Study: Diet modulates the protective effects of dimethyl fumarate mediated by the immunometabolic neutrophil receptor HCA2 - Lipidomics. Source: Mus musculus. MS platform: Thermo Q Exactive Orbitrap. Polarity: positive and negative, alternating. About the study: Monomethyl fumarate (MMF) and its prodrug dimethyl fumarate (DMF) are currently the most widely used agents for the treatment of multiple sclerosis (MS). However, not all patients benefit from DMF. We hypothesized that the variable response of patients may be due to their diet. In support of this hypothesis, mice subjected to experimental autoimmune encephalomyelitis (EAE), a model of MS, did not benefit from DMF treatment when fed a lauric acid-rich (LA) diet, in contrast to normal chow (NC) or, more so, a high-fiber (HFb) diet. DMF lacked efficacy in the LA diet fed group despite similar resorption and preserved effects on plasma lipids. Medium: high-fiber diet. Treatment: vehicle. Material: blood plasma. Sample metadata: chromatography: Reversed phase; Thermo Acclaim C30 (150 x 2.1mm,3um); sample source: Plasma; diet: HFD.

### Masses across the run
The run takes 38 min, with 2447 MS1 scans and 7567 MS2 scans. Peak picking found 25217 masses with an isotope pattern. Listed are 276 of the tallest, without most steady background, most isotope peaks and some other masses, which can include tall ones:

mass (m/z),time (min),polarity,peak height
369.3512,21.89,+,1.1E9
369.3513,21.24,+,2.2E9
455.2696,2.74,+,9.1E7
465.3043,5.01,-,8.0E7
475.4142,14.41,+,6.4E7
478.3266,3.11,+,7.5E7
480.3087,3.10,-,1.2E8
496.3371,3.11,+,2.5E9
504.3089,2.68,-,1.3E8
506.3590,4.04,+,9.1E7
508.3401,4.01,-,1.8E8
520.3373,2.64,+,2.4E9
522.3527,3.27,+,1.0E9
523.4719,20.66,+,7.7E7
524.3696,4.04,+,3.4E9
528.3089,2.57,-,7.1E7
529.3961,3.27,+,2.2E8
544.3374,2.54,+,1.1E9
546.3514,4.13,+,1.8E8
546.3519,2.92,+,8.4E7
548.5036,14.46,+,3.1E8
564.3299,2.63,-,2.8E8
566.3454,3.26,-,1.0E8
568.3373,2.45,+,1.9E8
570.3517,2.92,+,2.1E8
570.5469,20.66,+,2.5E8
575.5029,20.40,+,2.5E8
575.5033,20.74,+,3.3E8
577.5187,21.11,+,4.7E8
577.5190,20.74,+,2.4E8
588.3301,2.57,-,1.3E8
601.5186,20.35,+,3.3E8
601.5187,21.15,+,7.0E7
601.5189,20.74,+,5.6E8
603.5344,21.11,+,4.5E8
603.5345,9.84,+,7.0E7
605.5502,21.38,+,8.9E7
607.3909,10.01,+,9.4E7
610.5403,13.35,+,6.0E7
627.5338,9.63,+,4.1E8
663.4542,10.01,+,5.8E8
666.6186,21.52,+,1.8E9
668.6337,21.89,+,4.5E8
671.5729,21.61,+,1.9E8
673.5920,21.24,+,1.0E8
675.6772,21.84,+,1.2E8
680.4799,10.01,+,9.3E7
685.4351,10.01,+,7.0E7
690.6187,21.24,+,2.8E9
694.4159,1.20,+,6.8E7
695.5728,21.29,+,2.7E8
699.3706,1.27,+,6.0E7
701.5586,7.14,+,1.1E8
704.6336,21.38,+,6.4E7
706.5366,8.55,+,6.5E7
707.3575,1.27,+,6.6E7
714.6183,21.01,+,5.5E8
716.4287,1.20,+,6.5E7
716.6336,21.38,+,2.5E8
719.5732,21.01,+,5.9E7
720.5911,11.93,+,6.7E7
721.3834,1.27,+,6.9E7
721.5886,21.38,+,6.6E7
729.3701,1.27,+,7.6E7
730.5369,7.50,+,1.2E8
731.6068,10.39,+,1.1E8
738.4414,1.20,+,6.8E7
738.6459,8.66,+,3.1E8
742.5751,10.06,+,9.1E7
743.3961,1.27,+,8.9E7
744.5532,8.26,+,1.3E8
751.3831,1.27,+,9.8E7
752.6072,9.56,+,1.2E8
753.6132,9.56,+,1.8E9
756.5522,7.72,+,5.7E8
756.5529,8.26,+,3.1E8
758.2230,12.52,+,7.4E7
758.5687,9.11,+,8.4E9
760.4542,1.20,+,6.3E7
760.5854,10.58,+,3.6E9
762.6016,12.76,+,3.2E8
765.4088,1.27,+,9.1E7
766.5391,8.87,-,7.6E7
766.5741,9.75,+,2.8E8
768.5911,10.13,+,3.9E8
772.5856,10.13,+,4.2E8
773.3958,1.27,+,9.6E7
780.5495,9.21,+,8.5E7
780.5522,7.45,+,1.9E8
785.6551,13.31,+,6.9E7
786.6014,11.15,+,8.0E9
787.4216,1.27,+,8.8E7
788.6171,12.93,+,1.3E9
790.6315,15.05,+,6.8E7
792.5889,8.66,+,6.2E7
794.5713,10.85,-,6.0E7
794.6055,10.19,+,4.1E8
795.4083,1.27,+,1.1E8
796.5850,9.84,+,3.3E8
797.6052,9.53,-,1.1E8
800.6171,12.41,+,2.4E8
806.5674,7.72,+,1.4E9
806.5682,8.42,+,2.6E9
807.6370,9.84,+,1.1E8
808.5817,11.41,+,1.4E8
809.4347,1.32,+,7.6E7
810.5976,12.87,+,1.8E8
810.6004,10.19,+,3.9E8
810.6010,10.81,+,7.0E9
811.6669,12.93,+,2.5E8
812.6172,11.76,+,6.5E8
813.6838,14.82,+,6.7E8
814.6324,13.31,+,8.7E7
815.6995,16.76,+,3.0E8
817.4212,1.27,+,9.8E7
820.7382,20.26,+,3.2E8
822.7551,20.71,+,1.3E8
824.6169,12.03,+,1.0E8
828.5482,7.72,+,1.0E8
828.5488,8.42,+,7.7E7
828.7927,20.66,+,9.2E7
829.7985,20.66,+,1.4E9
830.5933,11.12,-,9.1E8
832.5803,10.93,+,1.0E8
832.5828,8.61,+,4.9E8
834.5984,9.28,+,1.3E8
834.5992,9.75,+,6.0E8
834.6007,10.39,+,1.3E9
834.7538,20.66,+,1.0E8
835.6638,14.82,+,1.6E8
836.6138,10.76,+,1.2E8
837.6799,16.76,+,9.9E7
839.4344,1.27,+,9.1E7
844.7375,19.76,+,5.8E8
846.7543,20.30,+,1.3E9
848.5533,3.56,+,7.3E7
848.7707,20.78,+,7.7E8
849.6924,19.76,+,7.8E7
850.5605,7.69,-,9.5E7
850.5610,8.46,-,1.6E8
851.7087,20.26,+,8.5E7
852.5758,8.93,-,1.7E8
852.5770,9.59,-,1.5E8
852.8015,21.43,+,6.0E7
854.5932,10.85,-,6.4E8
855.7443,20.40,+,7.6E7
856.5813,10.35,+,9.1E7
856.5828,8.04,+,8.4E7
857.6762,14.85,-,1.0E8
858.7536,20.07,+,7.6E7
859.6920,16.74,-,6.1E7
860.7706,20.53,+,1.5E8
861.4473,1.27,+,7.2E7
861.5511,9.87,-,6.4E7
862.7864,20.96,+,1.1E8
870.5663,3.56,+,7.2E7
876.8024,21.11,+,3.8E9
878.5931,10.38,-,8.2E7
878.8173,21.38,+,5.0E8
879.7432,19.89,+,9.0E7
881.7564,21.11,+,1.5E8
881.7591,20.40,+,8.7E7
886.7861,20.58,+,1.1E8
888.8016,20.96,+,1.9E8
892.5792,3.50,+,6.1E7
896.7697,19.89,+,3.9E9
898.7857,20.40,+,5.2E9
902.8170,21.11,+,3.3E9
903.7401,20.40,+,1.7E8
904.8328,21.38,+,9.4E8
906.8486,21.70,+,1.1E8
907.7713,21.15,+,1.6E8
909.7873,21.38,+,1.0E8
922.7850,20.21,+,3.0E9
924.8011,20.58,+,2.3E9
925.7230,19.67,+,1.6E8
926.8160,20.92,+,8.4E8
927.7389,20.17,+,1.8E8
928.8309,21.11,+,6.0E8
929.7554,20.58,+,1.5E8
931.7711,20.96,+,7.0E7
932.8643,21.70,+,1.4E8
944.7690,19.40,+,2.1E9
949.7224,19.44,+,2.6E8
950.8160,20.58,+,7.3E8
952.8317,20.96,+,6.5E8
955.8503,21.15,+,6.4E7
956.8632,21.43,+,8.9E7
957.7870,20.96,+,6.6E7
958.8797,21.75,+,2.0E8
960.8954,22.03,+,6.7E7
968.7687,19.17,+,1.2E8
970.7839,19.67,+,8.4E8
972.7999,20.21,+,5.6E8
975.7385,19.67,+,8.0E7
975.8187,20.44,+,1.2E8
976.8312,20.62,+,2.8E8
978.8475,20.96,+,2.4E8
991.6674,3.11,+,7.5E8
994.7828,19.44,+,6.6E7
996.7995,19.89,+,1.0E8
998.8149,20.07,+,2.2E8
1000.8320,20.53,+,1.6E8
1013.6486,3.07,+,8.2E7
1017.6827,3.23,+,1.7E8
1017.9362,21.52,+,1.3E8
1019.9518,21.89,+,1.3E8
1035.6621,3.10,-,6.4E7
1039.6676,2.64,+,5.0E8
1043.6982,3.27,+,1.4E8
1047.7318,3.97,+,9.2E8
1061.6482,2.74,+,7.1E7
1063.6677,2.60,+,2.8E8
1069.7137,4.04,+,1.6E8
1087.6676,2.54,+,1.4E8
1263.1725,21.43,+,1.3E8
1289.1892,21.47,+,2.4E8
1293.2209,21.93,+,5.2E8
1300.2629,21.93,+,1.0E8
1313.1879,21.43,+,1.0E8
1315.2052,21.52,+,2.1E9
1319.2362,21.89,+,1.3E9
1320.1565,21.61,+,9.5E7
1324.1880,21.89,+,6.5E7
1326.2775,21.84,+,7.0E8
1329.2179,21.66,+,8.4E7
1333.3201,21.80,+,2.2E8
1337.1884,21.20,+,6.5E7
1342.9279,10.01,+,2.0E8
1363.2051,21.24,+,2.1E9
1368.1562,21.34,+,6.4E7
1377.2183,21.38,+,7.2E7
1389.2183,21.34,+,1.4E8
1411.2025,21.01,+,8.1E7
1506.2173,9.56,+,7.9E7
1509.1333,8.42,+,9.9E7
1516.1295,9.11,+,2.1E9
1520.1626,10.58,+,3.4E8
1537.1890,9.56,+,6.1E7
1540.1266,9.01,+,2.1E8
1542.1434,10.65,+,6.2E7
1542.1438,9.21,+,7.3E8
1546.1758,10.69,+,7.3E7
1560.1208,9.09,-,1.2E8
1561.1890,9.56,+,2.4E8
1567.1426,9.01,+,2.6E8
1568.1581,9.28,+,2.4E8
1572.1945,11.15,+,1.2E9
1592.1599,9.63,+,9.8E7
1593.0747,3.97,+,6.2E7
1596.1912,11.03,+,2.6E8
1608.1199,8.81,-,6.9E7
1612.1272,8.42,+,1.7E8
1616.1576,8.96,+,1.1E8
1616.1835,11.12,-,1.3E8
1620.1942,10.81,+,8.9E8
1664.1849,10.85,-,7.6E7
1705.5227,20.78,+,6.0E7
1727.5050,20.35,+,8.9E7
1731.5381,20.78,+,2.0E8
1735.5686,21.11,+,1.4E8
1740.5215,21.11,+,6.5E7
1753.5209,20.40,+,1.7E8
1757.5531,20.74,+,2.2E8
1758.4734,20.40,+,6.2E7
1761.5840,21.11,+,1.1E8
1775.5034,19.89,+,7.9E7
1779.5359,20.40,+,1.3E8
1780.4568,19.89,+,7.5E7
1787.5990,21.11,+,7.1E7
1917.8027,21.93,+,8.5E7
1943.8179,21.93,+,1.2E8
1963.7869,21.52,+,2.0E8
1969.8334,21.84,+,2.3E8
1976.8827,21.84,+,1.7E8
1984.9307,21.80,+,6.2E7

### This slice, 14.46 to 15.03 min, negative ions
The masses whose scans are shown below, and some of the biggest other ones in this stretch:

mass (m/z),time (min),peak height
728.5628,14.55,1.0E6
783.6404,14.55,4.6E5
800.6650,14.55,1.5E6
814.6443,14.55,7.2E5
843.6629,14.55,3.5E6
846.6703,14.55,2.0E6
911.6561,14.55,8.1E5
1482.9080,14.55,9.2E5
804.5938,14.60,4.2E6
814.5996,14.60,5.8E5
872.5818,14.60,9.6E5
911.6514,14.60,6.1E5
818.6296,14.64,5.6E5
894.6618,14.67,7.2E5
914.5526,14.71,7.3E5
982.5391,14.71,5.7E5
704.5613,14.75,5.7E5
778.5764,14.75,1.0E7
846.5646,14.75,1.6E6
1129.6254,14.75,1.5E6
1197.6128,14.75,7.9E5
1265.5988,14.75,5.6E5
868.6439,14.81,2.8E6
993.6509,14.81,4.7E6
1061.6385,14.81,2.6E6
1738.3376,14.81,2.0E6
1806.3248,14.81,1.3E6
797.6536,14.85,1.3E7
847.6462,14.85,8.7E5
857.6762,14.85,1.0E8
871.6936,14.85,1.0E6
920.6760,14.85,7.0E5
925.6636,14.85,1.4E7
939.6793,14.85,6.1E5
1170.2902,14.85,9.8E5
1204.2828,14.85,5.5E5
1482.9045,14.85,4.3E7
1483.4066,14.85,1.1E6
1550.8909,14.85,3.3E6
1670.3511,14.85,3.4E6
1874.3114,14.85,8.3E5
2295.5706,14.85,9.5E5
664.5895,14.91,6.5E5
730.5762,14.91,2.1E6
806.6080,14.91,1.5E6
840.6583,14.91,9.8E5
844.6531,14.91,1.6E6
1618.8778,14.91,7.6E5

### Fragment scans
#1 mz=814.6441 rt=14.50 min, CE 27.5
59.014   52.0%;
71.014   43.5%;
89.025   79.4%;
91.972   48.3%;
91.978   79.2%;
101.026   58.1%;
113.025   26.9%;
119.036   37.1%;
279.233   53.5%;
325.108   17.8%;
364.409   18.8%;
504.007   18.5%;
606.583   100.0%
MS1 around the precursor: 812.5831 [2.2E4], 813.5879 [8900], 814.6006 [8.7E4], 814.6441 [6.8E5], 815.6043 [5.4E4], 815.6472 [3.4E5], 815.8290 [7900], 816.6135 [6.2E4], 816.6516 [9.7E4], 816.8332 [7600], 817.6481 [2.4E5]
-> Best ion formula, uncertain: C46H88NO10-. This ion alone may not settle the call. Estimated probability 0.84.
Peaks:
m/z 59.014 C2H3O2-
m/z 71.014 C3H3O2-
m/z 89.025 C3H5O3-
m/z 101.026 C4H5O3-
m/z 113.025 C5H5O3-
m/z 119.036 C4H7O4-
m/z 279.233 C18H31O2-
m/z 606.583 C39H76NO3-

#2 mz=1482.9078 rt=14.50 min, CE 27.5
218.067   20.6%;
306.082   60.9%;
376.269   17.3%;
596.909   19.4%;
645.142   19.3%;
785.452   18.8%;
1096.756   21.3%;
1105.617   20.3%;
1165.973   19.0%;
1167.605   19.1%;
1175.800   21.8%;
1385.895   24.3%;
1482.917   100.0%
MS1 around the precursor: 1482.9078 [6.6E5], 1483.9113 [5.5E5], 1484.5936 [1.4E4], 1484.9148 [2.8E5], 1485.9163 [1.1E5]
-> Best ion formula, uncertain: C73H132N3O27-. Estimated probability 0.71. Likely class: Sphingolipids. This scan alone may not settle the call.
Peaks:
m/z 218.067 C8H12NO6-
m/z 376.269 C19H38NO6-
m/z 1385.895 C69H129N2O25-
m/z 1482.917 precursor
Structure candidates for C73H133N3O27 [M-H]-, most likely first:
CCCCCCCCCCCCCC=CC(O)C(COC1OC(CO)C(OC2OC(CO)C(OC3OC(CO)C(O)C(O)C3NC(C)=O)C(OC3(C(=O)O)CC(O)C(NC(=O)CO)C(C(O)C(O)CO)O3)C2O)C(O)C1O)NC(=O)CCCCCCCCCCCCCCCCCCCCCCC: 14%
GM2 t18:0/24:1, CCCCCCCCC=CCCCCCCCCCCCCCC(=O)NC(COC1OC(CO)C(OC2OC(CO)C(OC3OC(CO)C(O)C(O)C3NC(C)=O)C(OC3(C(=O)O)CC(O)C(NC(C)=O)C(C(O)C(O)CO)O3)C2O)C(O)C1O)C(O)C(O)CCCCCCCCCCCCCC: 3%
none of these: 83%

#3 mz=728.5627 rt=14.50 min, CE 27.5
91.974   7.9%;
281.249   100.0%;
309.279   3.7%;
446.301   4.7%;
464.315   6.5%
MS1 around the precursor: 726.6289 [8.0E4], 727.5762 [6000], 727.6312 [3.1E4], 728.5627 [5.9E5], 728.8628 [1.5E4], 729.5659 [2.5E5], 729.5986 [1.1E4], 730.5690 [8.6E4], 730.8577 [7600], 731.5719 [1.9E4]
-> Best ion formula, uncertain: C41H79NO7P-. Estimated probability 0.66. Likely class: Glycerophospholipids.
Peaks:
m/z 281.249 C18H33O2-
m/z 464.315 C23H47NO6P-

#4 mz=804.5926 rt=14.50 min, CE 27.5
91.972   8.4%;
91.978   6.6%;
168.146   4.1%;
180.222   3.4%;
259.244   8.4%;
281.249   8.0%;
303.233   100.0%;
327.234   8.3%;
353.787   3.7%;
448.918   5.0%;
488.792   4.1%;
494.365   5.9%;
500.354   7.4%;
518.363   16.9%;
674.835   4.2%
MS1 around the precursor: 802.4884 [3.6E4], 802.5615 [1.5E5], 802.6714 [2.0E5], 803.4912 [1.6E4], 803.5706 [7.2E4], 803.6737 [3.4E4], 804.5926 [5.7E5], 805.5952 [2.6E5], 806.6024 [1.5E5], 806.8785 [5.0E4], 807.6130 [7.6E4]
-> Likely formula C47H84NO7P ([M-H]-, ion C47H83NO7P-). Estimated probability 0.88. Likely class: Glycerophospholipids.
Peaks:
m/z 259.244 C19H31-
m/z 281.249 C18H33O2-
m/z 303.233 C20H31O2-
m/z 500.354 C27H51NO5P-
m/z 518.363 C27H53NO6P-

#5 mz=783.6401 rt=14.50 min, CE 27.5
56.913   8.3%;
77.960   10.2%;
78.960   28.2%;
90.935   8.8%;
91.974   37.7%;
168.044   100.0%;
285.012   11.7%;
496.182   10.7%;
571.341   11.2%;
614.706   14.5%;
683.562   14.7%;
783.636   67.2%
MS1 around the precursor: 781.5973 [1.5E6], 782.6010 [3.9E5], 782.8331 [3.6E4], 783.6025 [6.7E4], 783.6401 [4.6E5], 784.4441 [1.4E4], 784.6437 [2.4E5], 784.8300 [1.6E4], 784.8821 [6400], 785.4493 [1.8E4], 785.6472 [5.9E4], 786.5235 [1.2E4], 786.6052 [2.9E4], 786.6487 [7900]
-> Best ion formula, uncertain: C45H88N2O6P-. This ion alone may not settle the call. Estimated probability 0.67.
Peaks:
m/z 78.960 O3P-
m/z 168.044 C4H11NO4P-
m/z 783.636 precursor

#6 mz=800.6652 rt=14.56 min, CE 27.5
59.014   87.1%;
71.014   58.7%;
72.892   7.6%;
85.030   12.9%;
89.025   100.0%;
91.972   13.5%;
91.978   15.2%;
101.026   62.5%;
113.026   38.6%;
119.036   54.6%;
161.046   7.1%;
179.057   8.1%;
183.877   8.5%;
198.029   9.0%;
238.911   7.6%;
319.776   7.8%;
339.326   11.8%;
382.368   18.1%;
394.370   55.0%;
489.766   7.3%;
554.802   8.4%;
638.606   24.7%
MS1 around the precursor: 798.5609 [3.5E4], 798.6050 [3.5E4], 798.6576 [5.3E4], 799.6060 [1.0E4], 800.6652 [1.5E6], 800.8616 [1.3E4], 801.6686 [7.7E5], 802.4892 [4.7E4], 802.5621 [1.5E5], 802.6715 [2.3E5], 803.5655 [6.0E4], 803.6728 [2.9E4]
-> A weak lead: HexCer 40:0;O3, C46H91NO9, [M-H]-. Estimated probability 0.65.
Peaks:
m/z 59.014 C2H3O2-
m/z 71.014 C3H3O2-
m/z 85.030 C4H5O2-
m/z 89.025 C3H5O3-
m/z 101.026 C4H5O3-
m/z 113.026 C5H5O3-
m/z 119.036 C4H7O4-
m/z 161.046 C6H9O5-
m/z 179.057 C6H11O6-
m/z 339.326 C22H43O2-
m/z 382.368 C24H48NO2-
m/z 394.370 C25H48NO2-
m/z 638.606 C44H78O2-•

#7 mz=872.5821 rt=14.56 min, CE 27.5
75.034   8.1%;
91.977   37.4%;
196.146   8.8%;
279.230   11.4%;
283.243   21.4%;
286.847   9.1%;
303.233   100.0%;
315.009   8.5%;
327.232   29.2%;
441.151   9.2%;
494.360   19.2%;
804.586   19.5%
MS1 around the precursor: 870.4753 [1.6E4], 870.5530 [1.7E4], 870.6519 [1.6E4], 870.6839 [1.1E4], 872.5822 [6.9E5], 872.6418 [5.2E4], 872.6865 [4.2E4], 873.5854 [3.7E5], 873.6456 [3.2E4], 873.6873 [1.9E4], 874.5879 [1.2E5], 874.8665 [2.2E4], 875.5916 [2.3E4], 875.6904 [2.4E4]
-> Elutes with scan 4, and the two masses fit one molecule, C47H84NO7P, as [M-H]- there and [M-H+HCOONa]- here. A weak lead: PE O-42:6, C47H84NO7P, [M-H+HCOONa]-. This ion alone may not settle the call. Estimated probability 0.64.
Peaks:
m/z 279.230 C16H32NaO2-

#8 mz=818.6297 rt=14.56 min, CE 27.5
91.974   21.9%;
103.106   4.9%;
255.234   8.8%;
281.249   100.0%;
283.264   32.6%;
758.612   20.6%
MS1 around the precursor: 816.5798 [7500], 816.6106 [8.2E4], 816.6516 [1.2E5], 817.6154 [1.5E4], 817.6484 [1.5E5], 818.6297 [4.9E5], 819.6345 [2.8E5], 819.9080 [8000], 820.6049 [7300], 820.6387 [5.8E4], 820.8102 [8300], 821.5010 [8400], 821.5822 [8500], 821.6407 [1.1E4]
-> A weak lead: PC O-36:1, C44H88NO7P, [M+HCOO]-. Estimated probability 0.58.
Peaks:
m/z 255.234 C16H31O2-
m/z 281.249 C18H33O2-
m/z 283.264 C18H35O2-
m/z 758.612 C43H85NO7P-

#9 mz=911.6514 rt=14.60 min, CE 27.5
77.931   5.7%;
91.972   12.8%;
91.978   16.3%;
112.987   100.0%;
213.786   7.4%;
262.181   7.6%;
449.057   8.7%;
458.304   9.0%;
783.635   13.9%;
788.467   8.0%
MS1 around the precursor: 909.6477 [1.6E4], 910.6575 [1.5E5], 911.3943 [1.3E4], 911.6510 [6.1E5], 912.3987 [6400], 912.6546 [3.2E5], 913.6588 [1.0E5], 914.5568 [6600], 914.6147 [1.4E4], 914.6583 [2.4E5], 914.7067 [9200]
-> Best ion formula, uncertain: C48H93N2NaO10P-. This ion alone may not settle the call. Estimated probability 0.53.
Peaks:
m/z 112.987 C4HO4-

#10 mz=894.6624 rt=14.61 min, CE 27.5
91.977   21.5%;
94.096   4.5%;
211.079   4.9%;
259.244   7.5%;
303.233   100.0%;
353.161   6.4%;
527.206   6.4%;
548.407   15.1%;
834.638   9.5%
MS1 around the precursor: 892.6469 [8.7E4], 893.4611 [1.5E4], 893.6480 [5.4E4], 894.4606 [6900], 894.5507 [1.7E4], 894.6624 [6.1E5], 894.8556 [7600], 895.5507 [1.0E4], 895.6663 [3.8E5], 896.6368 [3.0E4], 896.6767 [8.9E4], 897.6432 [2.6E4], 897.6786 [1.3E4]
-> A weak lead: PC O-42:5, C50H92NO7P, [M+HCOO]-. Estimated probability 0.51.
Peaks:
m/z 259.244 C19H31-
m/z 303.233 C20H31O2-
m/z 548.407 C29H59NO6P-
m/z 834.638 C49H89NO7P-

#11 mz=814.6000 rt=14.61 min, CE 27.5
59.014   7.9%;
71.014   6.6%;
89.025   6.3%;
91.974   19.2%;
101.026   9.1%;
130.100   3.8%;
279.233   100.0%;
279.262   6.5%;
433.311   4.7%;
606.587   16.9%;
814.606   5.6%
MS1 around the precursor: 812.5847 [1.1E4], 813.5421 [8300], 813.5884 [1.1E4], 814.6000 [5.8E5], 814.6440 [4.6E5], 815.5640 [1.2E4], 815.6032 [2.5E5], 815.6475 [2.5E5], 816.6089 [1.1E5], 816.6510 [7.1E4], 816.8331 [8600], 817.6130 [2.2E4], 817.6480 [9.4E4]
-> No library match. Formula: undetermined. By mass alone: 89.025 C3H5O3-, 71.014 C3H3O2-, 59.014 C2H3O2-.

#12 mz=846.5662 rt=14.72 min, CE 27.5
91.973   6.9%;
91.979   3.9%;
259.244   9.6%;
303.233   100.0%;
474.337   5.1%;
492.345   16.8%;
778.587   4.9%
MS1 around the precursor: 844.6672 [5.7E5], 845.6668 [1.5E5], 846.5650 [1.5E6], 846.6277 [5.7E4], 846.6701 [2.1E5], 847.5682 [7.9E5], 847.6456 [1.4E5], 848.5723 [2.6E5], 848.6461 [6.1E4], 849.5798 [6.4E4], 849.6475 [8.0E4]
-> A weak lead: PE O-40:5, C45H82NO7P, [M-H+HCOONa]-. This ion alone may not settle the call. Estimated probability 0.62.
Peaks:
m/z 259.244 C19H31-

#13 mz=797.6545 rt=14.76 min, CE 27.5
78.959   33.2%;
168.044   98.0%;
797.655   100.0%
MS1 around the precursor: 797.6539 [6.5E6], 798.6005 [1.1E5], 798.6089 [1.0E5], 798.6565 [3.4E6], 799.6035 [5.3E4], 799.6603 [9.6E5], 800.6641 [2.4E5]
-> Likely the lipid SM 41:2;O2 (C46H91N2O6P, [M-H]-). Estimated probability 0.85.
Peaks:
m/z 78.959 O3P-
m/z 168.044 C4H11NO4P-
m/z 797.655 precursor

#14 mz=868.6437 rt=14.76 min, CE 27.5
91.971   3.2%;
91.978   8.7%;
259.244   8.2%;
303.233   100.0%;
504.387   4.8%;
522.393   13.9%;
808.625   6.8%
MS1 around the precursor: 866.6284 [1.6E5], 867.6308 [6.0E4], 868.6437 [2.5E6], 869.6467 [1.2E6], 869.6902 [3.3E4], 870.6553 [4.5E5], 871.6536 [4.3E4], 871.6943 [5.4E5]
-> Likely the lipid PC O-40:4 (C48H90NO7P, [M+HCOO]-). Estimated probability 0.71.
Peaks:
m/z 259.244 C19H31-
m/z 303.233 C20H31O2-
m/z 504.387 C27H55NO5P-
m/z 522.393 C27H57NO6P-
m/z 808.625 C47H87NO7P-

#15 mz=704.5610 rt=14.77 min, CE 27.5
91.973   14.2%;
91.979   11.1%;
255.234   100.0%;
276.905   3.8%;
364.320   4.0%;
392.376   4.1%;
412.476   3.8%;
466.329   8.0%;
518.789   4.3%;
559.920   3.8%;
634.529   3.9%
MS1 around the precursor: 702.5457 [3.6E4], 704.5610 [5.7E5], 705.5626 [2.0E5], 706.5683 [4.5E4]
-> A weak lead: PE O-34:0, C39H80NO7P, [M-H]-. This spectrum alone may not be enough to confirm it. Estimated probability 0.50.
Peaks:
m/z 255.234 C16H31O2-
m/z 466.329 C23H49NO6P-

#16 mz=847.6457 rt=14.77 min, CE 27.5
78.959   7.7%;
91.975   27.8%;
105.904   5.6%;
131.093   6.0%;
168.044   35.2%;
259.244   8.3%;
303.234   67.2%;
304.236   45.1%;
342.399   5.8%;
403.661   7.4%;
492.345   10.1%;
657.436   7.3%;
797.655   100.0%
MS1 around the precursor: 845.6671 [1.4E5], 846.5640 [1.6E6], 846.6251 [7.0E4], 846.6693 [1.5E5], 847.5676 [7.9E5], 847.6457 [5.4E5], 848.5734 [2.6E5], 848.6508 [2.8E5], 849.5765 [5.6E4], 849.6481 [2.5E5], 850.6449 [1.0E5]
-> Likely the lipid SM 42:2;O2 (C47H93N2O6P, [M+Cl]-). Estimated probability 0.74. The spectrum may be mixed.
Peaks:
m/z 259.244 C19H31-
m/z 303.234 C20H31O2-

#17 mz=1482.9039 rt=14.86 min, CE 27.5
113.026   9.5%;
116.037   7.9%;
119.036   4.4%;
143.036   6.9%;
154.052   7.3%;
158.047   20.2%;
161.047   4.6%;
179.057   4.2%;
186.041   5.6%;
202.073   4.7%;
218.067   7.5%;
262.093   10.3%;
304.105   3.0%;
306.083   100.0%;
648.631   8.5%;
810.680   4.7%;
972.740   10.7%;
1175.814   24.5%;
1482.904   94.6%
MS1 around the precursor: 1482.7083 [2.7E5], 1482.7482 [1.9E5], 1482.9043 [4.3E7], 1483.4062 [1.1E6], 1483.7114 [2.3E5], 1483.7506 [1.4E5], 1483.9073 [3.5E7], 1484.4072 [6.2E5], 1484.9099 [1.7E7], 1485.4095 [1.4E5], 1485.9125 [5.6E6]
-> Best ion formula, uncertain: C73H132N3O27-. Estimated probability 0.86.
Peaks:
m/z 113.026 C5H5O3-
m/z 116.037 C4H6NO3-
m/z 119.036 C4H7O4-
m/z 143.036 C6H7O4-
m/z 154.052 C7H8NO3-
m/z 158.047 C6H8NO4-
m/z 161.047 C6H9O5-
m/z 179.057 C6H11O6-
m/z 186.041 C7H8NO5-
m/z 202.073 C8H12NO5-
m/z 218.067 C8H12NO6-
m/z 262.093 C10H16NO7-
m/z 306.083 C11H16NO9-
m/z 1482.904 precursor

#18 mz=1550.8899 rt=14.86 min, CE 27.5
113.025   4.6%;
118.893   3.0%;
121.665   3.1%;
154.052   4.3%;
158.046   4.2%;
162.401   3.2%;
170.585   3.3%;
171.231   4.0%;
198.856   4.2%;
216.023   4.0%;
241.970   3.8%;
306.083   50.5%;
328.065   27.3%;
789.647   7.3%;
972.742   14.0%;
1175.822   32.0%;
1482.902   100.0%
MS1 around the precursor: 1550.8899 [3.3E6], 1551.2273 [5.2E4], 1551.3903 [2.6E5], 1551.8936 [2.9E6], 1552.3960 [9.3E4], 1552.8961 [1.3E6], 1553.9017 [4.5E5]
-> [M-H+HCOONa]- of C73H133N3O27; a weak lead is CCCCCCCCCCCCCC=CC(O)C(COC1OC(CO)C(OC2OC(CO)C(OC3OC(CO)C(O)C(O)C3NC(C)=O)C(OC3(C(=O)O)CC(O)C(NC(=O)CO)C(C(O)C(O)CO)O3)C2O)C(O)C1O)NC(=O)CCCCCCCCCCCCCCCCCCCCCCC or something close to it. This ion alone may not settle the call. Estimated probability 0.51.
Peaks:
m/z 113.025 C5H5O3-
m/z 154.052 C7H8NO3-
m/z 158.046 C6H8NO4-
m/z 216.023 C4H7N3NaO6-

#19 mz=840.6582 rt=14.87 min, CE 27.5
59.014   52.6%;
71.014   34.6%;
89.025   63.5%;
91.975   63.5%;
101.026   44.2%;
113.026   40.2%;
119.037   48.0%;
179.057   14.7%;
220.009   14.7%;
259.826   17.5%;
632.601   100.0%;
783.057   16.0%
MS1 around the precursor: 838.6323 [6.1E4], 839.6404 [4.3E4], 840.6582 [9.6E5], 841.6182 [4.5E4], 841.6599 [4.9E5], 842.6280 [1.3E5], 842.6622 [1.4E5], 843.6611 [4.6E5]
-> Best ion formula, uncertain: C48H90NO10-. Estimated probability 0.65.
Peaks:
m/z 59.014 C2H3O2-
m/z 71.014 C3H3O2-
m/z 89.025 C3H5O3-
m/z 101.026 C4H5O3-
m/z 113.026 C5H5O3-
m/z 179.057 C6H11O6-
m/z 632.601 C41H78NO3-

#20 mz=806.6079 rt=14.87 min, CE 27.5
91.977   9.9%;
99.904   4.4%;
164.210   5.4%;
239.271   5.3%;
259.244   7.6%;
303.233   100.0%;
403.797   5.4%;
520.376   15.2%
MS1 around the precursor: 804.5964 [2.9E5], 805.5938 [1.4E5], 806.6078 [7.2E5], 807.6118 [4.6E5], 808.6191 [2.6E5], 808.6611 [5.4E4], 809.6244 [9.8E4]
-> Likely formula C47H86NO7P ([M-H]-, ion C47H85NO7P-). Estimated probability 0.83. Likely class: Glycerophospholipids.
Peaks:
m/z 259.244 C19H31-
m/z 303.233 C20H31O2-
m/z 520.376 C27H55NO6P-

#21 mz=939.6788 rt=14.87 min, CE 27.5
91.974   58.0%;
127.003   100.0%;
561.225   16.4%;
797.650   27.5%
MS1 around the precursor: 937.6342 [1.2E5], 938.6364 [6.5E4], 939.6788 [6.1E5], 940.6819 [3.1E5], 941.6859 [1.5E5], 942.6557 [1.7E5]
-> Best ion formula, uncertain: C50H97N2NaO10P-. This ion alone may not settle the call.

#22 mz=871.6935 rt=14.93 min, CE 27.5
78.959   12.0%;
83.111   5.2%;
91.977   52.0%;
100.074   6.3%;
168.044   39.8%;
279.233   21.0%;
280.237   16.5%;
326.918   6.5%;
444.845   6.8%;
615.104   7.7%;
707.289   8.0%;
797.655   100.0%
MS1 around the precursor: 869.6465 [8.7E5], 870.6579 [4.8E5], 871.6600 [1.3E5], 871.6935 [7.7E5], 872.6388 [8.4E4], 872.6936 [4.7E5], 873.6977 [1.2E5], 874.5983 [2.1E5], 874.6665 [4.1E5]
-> Likely the lipid SM 42:2;O2 (C47H93N2O6P, [M+CH3COO]-). Estimated probability 0.75.
Peaks:
m/z 78.959 O3P-
m/z 168.044 C4H11NO4P-
m/z 279.233 C18H31O2-
m/z 797.655 C46H90N2O6P-

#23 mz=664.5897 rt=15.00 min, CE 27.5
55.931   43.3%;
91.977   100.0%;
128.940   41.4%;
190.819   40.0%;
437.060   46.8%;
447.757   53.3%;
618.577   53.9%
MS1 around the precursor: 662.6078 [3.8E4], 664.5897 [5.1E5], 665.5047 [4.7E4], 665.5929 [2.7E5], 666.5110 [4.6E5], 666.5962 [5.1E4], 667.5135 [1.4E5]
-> Best ion formula, uncertain: C41H78NO5-. Some main peaks are unassigned, so the spectrum may be mixed.

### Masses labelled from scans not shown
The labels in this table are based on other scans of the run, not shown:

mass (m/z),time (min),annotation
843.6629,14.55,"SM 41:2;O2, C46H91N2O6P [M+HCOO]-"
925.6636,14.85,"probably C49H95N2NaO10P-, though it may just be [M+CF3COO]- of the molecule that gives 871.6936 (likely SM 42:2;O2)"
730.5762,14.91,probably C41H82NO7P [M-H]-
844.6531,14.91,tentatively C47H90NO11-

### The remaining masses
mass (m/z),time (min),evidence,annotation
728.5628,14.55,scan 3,tentatively C41H79NO7P-
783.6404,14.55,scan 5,tentatively C45H88N2O6P-
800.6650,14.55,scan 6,"tentatively HexCer 40:0;O3, C46H91NO9 [M-H]-"
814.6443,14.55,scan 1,tentatively C46H88NO10-
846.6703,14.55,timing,probably [M+HCOO]- of the molecule that gives 800.6650 (tentatively HexCer 40:0;O3)
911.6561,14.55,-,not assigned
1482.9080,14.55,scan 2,tentatively C73H132N3O27-
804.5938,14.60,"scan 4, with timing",probably [M-H]- of the molecule that gives 872.5818 (tentatively PE O-42:6)
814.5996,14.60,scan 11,not assigned
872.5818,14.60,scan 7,"tentatively PE O-42:6, C47H84NO7P [M-H+HCOONa]-"
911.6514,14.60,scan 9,tentatively C48H93N2NaO10P-
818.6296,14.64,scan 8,"tentatively PC O-36:1, C44H88NO7P [M+HCOO]-"
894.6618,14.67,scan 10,"tentatively PC O-42:5, C50H92NO7P [M+HCOO]-"
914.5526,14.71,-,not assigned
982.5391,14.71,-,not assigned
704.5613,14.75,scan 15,"tentatively PE O-34:0, C39H80NO7P [M-H]-"
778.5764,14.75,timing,probably [M-H]- of the molecule that gives 846.5646 (tentatively PE O-40:5)
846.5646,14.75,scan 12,"tentatively PE O-40:5, C45H82NO7P [M-H+HCOONa]-"
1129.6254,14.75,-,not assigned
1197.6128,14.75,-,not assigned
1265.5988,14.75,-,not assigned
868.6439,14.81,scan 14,"likely PC O-40:4, C48H90NO7P [M+HCOO]-"
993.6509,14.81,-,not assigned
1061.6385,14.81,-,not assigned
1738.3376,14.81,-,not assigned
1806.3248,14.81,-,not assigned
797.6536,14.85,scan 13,"likely SM 41:2;O2, C46H91N2O6P [M-H]-"
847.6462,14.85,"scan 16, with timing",probably [M+Cl]- of the molecule that gives 871.6936 (likely SM 42:2;O2)
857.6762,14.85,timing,probably [M+HCOO]- of the molecule that gives 871.6936 (likely SM 42:2;O2)
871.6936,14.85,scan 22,"likely SM 42:2;O2, C47H93N2O6P [M+CH3COO]-"
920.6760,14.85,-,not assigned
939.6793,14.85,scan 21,tentatively C50H97N2NaO10P-
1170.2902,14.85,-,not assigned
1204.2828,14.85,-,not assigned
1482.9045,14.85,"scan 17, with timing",probably [M-H]- of the molecule that gives 1550.8909 (C73H133N3O27)
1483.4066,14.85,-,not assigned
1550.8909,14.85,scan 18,"tentatively CCCCCCCCCCCCCC=CC(O)C(COC1OC(CO)C(OC2OC(CO)C(OC3OC(CO)C(O)C(O)C3NC(C)=O)C(OC3(C(=O)O)CC(O)C(NC(=O)CO)C(C(O)C(O)CO)O3)C2O)C(O)C1O)NC(=O)CCCCCCCCCCCCCCCCCCCCCCC or an isomer, C73H133N3O27 [M-H+HCOONa]-"
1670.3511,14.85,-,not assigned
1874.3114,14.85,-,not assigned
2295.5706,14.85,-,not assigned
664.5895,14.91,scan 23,tentatively C41H78NO5- (the spectrum may be mixed)
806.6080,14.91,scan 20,probably C47H86NO7P [M-H]-
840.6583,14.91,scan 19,tentatively C48H90NO10-
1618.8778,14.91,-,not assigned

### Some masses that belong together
- At 14.55 min, 2 masses probably come from one molecule, tentatively HexCer 40:0;O3 (C46H91NO9): 800.6650 [M-H]- and 846.6703 [M+HCOO]-.
- At 14.60 min, 2 masses probably come from one molecule, tentatively PE O-42:6 (C47H84NO7P): 872.5818 [M-H+HCOONa]- and 804.5938 [M-H]-.
- At 14.75 min, 2 masses probably come from one molecule, tentatively PE O-40:5 (C45H82NO7P): 846.5646 [M-H+HCOONa]- and 778.5764 [M-H]-.
- At 14.85 min, 3 masses probably come from one molecule, likely SM 42:2;O2 (C47H93N2O6P): 871.6936 [M+CH3COO]-, 857.6762 [M+HCOO]- and 847.6462 [M+Cl]-.
- At 14.85 min, 2 masses probably come from one molecule, tentatively CCCCCCCCCCCCCC=CC(O)C(COC1OC(CO)C(OC2OC(CO)C(OC3OC(CO)C(O)C(O)C3NC(C)=O)C(OC3(C(=O)O)CC(O)C(NC(=O)CO)C(C(O)C(O)CO)O3)C2O)C(O)C1O)NC(=O)CCCCCCCCCCCCCCCCCCCCCCC or an isomer (C73H133N3O27): 1550.8909 [M-H+HCOONa]- and 1482.9045 [M-H]-.